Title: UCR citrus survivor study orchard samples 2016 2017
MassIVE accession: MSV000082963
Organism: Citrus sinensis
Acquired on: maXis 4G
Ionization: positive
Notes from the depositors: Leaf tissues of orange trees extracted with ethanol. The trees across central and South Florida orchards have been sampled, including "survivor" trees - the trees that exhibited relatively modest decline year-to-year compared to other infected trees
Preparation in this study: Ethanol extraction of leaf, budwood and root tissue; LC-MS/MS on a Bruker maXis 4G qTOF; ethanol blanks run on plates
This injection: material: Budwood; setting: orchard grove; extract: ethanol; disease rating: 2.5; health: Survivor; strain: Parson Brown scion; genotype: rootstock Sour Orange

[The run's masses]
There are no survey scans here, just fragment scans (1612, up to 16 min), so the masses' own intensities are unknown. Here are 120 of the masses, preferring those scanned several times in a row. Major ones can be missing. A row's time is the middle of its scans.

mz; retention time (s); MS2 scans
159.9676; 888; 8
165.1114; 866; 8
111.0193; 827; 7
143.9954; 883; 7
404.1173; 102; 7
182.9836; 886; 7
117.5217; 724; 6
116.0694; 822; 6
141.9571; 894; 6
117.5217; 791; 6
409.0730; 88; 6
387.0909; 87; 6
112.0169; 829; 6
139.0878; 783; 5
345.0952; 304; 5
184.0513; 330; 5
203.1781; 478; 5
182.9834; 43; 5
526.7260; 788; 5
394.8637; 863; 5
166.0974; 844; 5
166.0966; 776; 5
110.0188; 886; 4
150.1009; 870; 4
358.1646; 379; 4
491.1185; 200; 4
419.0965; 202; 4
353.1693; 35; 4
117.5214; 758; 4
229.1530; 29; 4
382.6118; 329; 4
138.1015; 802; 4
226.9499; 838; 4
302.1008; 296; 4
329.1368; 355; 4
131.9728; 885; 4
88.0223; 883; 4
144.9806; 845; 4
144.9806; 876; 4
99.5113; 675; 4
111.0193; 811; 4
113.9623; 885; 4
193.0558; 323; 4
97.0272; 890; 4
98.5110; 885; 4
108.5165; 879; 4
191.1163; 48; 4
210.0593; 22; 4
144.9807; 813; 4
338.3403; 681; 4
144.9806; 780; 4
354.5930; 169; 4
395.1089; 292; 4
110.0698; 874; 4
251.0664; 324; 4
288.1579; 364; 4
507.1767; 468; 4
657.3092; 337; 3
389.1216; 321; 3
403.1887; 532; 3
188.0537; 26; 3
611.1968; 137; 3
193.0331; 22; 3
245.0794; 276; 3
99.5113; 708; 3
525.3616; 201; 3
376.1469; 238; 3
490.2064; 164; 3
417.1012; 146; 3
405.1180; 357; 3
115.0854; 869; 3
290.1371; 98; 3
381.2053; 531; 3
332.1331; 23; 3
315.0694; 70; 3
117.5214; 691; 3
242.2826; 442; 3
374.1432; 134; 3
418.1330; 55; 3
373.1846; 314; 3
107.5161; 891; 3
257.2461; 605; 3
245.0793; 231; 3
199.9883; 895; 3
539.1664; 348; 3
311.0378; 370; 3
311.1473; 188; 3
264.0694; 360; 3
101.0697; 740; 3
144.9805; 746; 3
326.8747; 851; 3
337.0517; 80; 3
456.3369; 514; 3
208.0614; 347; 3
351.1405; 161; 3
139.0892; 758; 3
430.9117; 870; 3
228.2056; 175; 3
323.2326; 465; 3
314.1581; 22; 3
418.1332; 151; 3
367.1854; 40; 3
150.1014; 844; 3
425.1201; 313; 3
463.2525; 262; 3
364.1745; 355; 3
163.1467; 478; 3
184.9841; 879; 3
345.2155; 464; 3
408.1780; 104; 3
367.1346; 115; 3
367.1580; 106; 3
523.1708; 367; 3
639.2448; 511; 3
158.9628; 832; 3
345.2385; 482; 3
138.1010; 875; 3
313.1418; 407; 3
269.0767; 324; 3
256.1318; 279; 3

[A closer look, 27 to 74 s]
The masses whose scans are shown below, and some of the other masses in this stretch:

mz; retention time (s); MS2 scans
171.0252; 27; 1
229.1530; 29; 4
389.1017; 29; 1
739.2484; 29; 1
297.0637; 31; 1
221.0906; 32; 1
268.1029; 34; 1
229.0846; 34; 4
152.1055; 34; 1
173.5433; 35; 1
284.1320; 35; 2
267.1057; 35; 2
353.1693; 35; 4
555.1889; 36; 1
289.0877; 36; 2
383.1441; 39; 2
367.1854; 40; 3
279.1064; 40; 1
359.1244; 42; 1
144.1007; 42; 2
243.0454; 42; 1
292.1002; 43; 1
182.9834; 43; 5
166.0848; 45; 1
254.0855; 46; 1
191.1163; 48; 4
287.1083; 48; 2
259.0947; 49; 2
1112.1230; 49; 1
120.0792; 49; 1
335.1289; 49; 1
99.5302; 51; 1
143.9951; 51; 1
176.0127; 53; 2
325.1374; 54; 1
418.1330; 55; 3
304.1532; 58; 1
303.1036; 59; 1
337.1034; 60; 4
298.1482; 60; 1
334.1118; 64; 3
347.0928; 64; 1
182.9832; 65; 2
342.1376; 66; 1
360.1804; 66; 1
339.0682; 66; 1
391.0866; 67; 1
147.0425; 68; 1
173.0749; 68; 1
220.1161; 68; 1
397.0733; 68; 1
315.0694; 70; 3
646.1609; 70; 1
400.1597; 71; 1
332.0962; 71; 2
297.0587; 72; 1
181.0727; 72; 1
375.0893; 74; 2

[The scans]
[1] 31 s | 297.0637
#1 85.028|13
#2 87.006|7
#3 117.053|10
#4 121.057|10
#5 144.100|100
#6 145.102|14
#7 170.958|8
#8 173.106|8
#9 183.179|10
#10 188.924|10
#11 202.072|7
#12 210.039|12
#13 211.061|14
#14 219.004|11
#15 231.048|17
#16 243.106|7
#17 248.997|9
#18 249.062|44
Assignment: Losses from the precursor: CH4S to 249.062. Low-mass fragments fit 117.053 C5H9O3+, 87.006 C3H3O3+, 85.028 C4H5O2+.

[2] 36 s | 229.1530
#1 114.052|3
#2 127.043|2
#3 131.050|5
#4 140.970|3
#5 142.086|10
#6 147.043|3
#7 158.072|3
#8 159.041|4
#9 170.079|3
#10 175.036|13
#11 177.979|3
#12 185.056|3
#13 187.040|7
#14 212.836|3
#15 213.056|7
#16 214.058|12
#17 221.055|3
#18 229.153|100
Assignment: Best ion formula, uncertain: C11H21N2O3+. A better scan would help confirm this.

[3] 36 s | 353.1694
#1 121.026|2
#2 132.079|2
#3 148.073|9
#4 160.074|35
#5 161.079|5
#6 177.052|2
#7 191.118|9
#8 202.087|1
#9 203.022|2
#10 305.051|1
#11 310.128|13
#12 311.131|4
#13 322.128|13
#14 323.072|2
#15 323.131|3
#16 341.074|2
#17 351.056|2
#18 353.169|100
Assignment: [M+H]+ of C17H24N2O6; a weak lead is CNCCc1c[nH]c2ccc(OC3OC(CO)C(O)C(O)C3O)cc12 or something close to it. Likely class: Organooxygen compounds.
Annotated peaks:
- 132.079 = C9H10N+
- 160.074 = C10H10NO+
- 177.052 = C10H9O3+
- 191.118 = C11H15N2O+
- 310.128 = C15H20NO6+ (C2H5N lost)
- 322.128 = C16H20NO6+ (CH5N lost)
- 353.169 = C17H25N2O6+ precursor

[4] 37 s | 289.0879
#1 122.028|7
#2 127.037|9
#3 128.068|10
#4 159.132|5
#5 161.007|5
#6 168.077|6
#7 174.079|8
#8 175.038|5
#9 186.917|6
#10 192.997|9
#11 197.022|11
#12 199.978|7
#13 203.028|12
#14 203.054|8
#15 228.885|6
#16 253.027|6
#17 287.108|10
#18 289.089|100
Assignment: Best ion formula, uncertain: C10H18NaO8+. A better scan would help confirm this.

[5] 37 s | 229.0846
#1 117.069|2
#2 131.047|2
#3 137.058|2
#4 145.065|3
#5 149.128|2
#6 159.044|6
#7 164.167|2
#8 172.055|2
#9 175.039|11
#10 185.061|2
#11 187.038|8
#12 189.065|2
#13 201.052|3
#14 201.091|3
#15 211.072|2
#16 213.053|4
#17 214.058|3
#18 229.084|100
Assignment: Losses from the precursor: CO to 201.091, C2H4 to 201.052, C3H6 to 187.038, SO3 to 149.128.

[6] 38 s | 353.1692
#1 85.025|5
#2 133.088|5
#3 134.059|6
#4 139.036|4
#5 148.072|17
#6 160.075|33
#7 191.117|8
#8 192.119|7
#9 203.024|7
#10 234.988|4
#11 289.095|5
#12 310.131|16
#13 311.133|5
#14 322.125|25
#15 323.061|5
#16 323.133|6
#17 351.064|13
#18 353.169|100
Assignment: [M+H]+ of C17H24N2O6; a weak lead is CNCCc1c[nH]c2ccc(OC3OC(CO)C(O)C(O)C3O)cc12 or something close to it. A better scan would help confirm this.
Annotated peaks:
- 134.059 = C8H8NO+
- 160.075 = C10H10NO+
- 191.117 = C11H15N2O+
- 322.125 = C16H20NO6+ (CH5N lost)
- 353.169 = C17H25N2O6+ precursor

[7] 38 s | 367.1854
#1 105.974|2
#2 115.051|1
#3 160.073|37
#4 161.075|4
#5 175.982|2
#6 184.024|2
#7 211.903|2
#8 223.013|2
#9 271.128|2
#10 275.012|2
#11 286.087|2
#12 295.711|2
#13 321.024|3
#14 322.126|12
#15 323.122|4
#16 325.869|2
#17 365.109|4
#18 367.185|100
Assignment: Ion C18H27N2O6+, likely [M+H]+ of C18H26N2O6; structure open. A better scan would help confirm this.
Annotated peaks:
- 160.073 = C10H10NO+
- 184.024 = C7H6NO5+
- 271.128 = C12H19N2O5+ (C6H8O lost)
- 322.126 = C16H20NO6+ (C2H7N lost)
- 323.122 = C15H19N2O6+ (C3H8 lost)
- 367.185 = C18H27N2O6+ precursor
Structure candidates for C18H26N2O6 [M+H]+, most likely first:
- CN(C)CCc1c[nH]c2ccc(OC3OC(CO)C(O)C(O)C3O)cc12 (48%)
- CN(C)CCc1c[nH]c2cc(OC3OC(CO)C(O)C(O)C3O)ccc12 (17%)
- none of these (35%)

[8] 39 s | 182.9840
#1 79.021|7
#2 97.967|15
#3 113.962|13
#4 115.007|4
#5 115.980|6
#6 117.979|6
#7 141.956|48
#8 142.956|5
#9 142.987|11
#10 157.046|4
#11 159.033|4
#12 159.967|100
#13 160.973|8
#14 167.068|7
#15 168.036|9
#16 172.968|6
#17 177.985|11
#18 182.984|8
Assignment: Reads as inorganic or metal-containing ion.

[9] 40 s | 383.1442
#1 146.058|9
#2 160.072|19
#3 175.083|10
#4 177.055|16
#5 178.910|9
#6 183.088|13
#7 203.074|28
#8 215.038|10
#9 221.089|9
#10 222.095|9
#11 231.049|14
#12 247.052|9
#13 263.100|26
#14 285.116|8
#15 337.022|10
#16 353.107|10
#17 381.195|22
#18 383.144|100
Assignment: Composition C17H23N2O8+; not identified further. A better scan would help confirm this.

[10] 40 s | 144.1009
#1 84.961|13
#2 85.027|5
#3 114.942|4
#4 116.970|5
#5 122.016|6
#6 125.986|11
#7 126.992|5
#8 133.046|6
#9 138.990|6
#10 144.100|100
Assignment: Best ion formula, uncertain: C7H14NO2+.

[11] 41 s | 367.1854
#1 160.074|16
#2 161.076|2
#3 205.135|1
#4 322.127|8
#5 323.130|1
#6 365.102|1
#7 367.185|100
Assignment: [M+H]+ of C18H26N2O6; a weak lead is CN(C)CCc1c[nH]c2ccc(OC3OC(CO)C(O)C(O)C3O)cc12 or something close to it.
Annotated peaks:
- 160.074 = C10H10NO+
- 322.127 = C16H20NO6+ (C2H7N lost)
- 367.185 = C18H27N2O6+ precursor

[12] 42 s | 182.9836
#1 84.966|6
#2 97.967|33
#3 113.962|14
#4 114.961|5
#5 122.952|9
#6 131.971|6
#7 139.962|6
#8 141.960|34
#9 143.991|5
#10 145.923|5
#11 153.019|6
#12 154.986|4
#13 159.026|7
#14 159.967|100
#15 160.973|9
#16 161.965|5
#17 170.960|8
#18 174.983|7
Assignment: Reads as inorganic or metal-containing ion.

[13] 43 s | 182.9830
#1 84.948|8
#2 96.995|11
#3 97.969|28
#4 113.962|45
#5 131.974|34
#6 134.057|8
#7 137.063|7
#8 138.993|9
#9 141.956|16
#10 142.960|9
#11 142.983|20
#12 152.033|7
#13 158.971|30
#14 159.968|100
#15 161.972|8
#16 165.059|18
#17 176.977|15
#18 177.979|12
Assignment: Reads as inorganic or metal-containing ion.

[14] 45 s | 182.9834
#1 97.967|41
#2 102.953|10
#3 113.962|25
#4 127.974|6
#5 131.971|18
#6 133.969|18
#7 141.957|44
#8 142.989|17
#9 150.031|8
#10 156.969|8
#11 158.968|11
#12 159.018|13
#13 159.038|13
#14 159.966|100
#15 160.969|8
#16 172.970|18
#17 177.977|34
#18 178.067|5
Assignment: Reads as inorganic or metal-containing ion.

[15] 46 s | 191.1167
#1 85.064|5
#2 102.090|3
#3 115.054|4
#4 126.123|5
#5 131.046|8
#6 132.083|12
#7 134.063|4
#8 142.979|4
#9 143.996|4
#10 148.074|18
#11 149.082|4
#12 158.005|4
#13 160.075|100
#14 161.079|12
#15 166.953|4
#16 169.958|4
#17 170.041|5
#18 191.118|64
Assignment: Ion C11H15N2O+, likely [M+H]+ of C11H14N2O; structure open. Likely class: Indoles and derivatives. A better scan would help confirm this.
Annotated peaks:
- 85.064 = C5H9O+
- 148.074 = C9H10NO+ (C2H5N lost)
- 160.075 = C10H10NO+ (CH5N lost)
- 191.118 = C11H15N2O+ precursor
Structure candidates for C11H14N2O [M+H]+, most likely first:
- N-Methylserotonin, CNCCc1c[nH]c2ccc(O)cc12 (22%)
- Norpsilocin, CNCCc1c[nH]c2cccc(O)c12 (6%)
- alline, CN1CCC2(O)c3ccccc3NC12 (4%)
- none of these (68%)

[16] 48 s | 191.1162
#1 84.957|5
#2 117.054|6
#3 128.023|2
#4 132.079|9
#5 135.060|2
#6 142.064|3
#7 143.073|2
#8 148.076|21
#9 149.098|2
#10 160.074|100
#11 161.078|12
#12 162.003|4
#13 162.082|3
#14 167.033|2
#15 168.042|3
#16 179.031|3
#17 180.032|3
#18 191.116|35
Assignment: Ion C11H15N2O+, likely [M+H]+ of C11H14N2O; structure open. Likely class: Indoles and derivatives. A better scan would help confirm this.
Annotated peaks:
- 132.079 = C9H10N+ (C2H5NO lost)
- 160.074 = C10H10NO+ (CH5N lost)
- 191.116 = C11H15N2O+ precursor
Structure candidates for C11H14N2O [M+H]+, most likely first:
- N-Methylserotonin, CNCCc1c[nH]c2ccc(O)cc12 (22%)
- Norpsilocin, CNCCc1c[nH]c2cccc(O)c12 (6%)
- alline, CN1CCC2(O)c3ccccc3NC12 (4%)
- none of these (68%)

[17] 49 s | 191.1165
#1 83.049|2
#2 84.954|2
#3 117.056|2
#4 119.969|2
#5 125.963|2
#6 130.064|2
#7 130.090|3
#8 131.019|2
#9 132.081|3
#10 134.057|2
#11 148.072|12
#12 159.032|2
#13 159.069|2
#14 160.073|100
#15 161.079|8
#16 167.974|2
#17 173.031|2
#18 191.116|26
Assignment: Ion C11H15N2O+, likely [M+H]+ of C11H14N2O; structure open. Likely class: Indoles and derivatives. A better scan would help confirm this.
Annotated peaks:
- 160.073 = C10H10NO+ (CH5N lost)
- 191.116 = C11H15N2O+ precursor
Structure candidates for C11H14N2O [M+H]+, most likely first:
- N-Methylserotonin, CNCCc1c[nH]c2ccc(O)cc12 (22%)
- Norpsilocin, CNCCc1c[nH]c2cccc(O)c12 (6%)
- alline, CN1CCC2(O)c3ccccc3NC12 (4%)
- none of these (68%)

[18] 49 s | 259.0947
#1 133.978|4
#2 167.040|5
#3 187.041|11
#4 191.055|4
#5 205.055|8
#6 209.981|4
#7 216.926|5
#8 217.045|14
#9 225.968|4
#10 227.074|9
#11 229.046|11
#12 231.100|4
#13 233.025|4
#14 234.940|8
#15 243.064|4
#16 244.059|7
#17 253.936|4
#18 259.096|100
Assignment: Best ion formula, uncertain: C15H15O4+.

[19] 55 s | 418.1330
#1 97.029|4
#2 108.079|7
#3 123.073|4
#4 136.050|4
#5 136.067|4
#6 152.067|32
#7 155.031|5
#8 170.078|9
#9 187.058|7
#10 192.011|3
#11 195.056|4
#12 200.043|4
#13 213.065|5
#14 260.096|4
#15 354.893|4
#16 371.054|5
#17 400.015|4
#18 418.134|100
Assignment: Composition C17H24NO11+; not identified further. A better scan would help confirm this.

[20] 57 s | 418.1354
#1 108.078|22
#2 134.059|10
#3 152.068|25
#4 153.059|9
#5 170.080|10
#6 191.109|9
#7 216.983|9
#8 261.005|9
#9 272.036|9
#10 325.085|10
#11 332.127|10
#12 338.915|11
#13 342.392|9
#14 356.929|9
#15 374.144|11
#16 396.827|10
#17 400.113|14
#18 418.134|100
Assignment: Best ion formula, uncertain: C17H24NO11+. A better scan would help confirm this.

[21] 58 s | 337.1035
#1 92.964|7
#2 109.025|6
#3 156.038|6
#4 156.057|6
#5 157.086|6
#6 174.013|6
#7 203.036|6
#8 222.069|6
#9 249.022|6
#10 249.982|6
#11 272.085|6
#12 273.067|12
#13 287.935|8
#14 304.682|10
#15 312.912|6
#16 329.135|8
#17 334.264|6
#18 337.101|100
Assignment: Best ion formula, uncertain: C18H18NaO5+. A better scan would help confirm this.

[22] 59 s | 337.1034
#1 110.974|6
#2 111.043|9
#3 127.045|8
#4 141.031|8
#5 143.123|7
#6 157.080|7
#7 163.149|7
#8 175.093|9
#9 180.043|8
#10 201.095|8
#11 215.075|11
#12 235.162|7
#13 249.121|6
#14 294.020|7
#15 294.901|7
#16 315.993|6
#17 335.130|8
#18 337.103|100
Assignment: Best ion formula, uncertain: C18H18NaO5+. A better scan would help confirm this.

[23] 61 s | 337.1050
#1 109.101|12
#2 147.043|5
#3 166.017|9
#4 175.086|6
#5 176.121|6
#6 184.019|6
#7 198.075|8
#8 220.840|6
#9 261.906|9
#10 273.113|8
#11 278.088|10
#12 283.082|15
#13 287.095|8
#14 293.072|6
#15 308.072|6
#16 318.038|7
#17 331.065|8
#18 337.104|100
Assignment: Best ion formula, uncertain: C18H18NaO5+. A better scan would help confirm this.

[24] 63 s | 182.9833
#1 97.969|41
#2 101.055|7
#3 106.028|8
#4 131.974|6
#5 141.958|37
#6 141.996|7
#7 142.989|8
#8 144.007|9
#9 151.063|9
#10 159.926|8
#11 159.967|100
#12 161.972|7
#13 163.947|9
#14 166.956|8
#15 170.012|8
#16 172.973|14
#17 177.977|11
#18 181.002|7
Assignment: Reads as inorganic or metal-containing ion.

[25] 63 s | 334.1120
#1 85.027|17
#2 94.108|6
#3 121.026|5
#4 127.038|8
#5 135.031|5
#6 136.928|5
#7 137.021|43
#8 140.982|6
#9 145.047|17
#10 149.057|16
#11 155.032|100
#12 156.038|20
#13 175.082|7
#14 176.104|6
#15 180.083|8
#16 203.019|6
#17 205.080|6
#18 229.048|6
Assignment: Best ion formula, uncertain: C13H20NO9+. A better scan would help confirm this.
Annotated peaks:
- 85.027 = C4H5O2+
- 121.026 = C7H5O2+
- 127.038 = C6H7O3+
- 137.021 = C7H5O3+
- 145.047 = C6H9O4+
- 155.032 = C7H7O4+

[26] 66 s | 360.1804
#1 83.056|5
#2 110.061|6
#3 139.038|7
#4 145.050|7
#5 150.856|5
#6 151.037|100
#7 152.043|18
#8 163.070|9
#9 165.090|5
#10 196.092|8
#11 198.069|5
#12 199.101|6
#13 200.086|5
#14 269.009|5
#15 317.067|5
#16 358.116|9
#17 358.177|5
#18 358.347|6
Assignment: Best ion formula, uncertain: C20H26NO5+.
Annotated peaks:
- 139.038 = C7H7O3+
- 145.050 = C6H9O4+
- 151.037 = C8H7O3+
- 165.090 = C10H13O2+

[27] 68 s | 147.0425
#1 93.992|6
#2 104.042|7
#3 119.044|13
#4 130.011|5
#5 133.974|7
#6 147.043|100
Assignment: Best ion formula, uncertain: C9H7O2+. May be an in-source fragment.

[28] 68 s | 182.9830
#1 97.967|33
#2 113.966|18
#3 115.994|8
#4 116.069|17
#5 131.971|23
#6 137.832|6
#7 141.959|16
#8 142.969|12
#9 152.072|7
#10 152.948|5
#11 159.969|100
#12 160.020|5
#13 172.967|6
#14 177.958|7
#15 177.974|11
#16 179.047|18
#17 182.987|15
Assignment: Reads as inorganic or metal-containing ion.

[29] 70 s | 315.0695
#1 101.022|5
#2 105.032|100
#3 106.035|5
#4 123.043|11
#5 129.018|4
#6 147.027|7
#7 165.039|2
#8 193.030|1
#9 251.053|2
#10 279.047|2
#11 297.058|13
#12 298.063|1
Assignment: Tentatively 2-benzoyloxy-3,4,5-trihydroxyhexanedioic acid, O=C(OC(C(=O)O)C(O)C(O)C(O)C(=O)O)c1ccccc1 (C13H14O9, [M+H]+).
Annotated peaks:
- 101.022 = C4H5O3+
- 105.032 = C7H5O+
- 123.043 = C7H7O2+
- 147.027 = C5H7O5+
- 297.058 = C13H13O8+ (H2O lost)
Structure candidates for C13H14O9 [M+H]+, most likely first:
- 2-benzoyloxy-3,4,5-trihydroxyhexanedioic acid, O=C(OC(C(=O)O)C(O)C(O)C(O)C(=O)O)c1ccccc1 (65%)
- none of these (35%)

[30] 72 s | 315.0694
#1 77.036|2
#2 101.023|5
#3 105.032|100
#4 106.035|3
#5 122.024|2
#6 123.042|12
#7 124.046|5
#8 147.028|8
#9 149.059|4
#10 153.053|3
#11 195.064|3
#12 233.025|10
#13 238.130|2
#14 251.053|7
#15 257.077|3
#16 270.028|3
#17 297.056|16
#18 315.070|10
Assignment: Tentatively 2-benzoyloxy-3,4,5-trihydroxyhexanedioic acid, O=C(OC(C(=O)O)C(O)C(O)C(O)C(=O)O)c1ccccc1 (C13H14O9, [M+H]+).
Annotated peaks:
- 101.023 = C4H5O3+
- 105.032 = C7H5O+
- 123.042 = C7H7O2+
- 147.028 = C5H7O5+
- 149.059 = C9H9O2+
- 251.053 = C12H11O6+ (CH2O2 + H2O lost)
- 297.056 = C13H13O8+ (H2O lost)
- 315.070 = C13H15O9+ precursor
Structure candidates for C13H14O9 [M+H]+, most likely first:
- 2-benzoyloxy-3,4,5-trihydroxyhexanedioic acid, O=C(OC(C(=O)O)C(O)C(O)C(O)C(=O)O)c1ccccc1 (62%)
- none of these (38%)

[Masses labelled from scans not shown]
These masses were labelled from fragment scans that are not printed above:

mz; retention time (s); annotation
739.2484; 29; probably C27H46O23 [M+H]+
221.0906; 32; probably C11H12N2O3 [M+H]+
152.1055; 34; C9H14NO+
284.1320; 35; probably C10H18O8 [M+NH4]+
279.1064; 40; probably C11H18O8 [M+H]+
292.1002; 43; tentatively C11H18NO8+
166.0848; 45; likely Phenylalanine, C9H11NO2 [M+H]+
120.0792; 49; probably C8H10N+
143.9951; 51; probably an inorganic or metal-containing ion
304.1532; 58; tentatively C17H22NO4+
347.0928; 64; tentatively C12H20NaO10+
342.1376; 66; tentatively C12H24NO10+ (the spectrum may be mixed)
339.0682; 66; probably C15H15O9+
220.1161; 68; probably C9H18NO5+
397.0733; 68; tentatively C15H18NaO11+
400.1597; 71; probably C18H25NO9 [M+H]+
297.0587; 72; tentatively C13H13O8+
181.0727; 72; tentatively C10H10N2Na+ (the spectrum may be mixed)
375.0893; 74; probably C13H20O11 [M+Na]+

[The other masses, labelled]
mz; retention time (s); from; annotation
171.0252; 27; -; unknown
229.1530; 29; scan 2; tentatively C11H21N2O3+
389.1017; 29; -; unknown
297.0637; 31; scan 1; unknown
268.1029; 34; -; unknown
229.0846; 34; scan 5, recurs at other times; unknown (perhaps background, or a peak's tail)
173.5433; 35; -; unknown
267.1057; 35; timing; probably [M+H]+ of the molecule that gives 284.1320 (C10H18O8)
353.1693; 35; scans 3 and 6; tentatively CNCCc1c[nH]c2ccc(OC3OC(CO)C(O)C(O)C3O)cc12 or an isomer, C17H24N2O6 [M+H]+
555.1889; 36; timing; probably [2M+Na]+ of the molecule that gives 284.1320 (C10H18O8)
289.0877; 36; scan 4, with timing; probably [M+Na]+ of the molecule that gives 284.1320 (C10H18O8)
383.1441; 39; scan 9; probably C17H23N2O8+
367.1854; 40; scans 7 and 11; tentatively CN(C)CCc1c[nH]c2ccc(OC3OC(CO)C(O)C(O)C3O)cc12 or an isomer, C18H26N2O6 [M+H]+
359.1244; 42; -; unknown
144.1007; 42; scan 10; tentatively C7H14NO2+
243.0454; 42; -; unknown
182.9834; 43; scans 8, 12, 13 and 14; probably an inorganic or metal-containing ion
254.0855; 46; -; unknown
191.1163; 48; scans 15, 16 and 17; probably C11H14N2O [M+H]+
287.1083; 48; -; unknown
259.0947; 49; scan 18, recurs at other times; tentatively C15H15O4+ (perhaps background, or a peak's tail)
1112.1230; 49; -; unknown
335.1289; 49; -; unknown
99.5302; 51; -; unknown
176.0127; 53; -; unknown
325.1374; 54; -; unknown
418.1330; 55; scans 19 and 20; probably C17H24NO11+
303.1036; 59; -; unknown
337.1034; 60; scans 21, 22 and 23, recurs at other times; tentatively C18H18NaO5+ (perhaps background, or a peak's tail)
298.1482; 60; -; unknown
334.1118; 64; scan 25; tentatively C13H20NO9+
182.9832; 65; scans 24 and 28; probably an inorganic or metal-containing ion
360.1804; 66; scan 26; tentatively C20H26NO5+
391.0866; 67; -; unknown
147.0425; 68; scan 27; tentatively C9H7O2+
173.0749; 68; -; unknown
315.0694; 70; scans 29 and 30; tentatively 2-benzoyloxy-3,4,5-trihydroxyhexanedioic acid, C13H14O9 [M+H]+
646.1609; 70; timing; probably [2M+NH4]+ of the molecule that gives 315.0694 (C13H14O9)
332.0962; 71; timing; probably [M+NH4]+ of the molecule that gives 315.0694 (C13H14O9)

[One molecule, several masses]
- At 35 s, 4 masses probably come from one molecule, C10H18O8: 284.1320 [M+NH4]+, 267.1057 [M+H]+, 289.0877 [M+Na]+ and 555.1889 [2M+Na]+.
- At 70 s, 3 masses probably come from one molecule, tentatively 2-benzoyloxy-3,4,5-trihydroxyhexanedioic acid (C13H14O9): 315.0694 [M+H]+, 332.0962 [M+NH4]+ and 646.1609 [2M+NH4]+.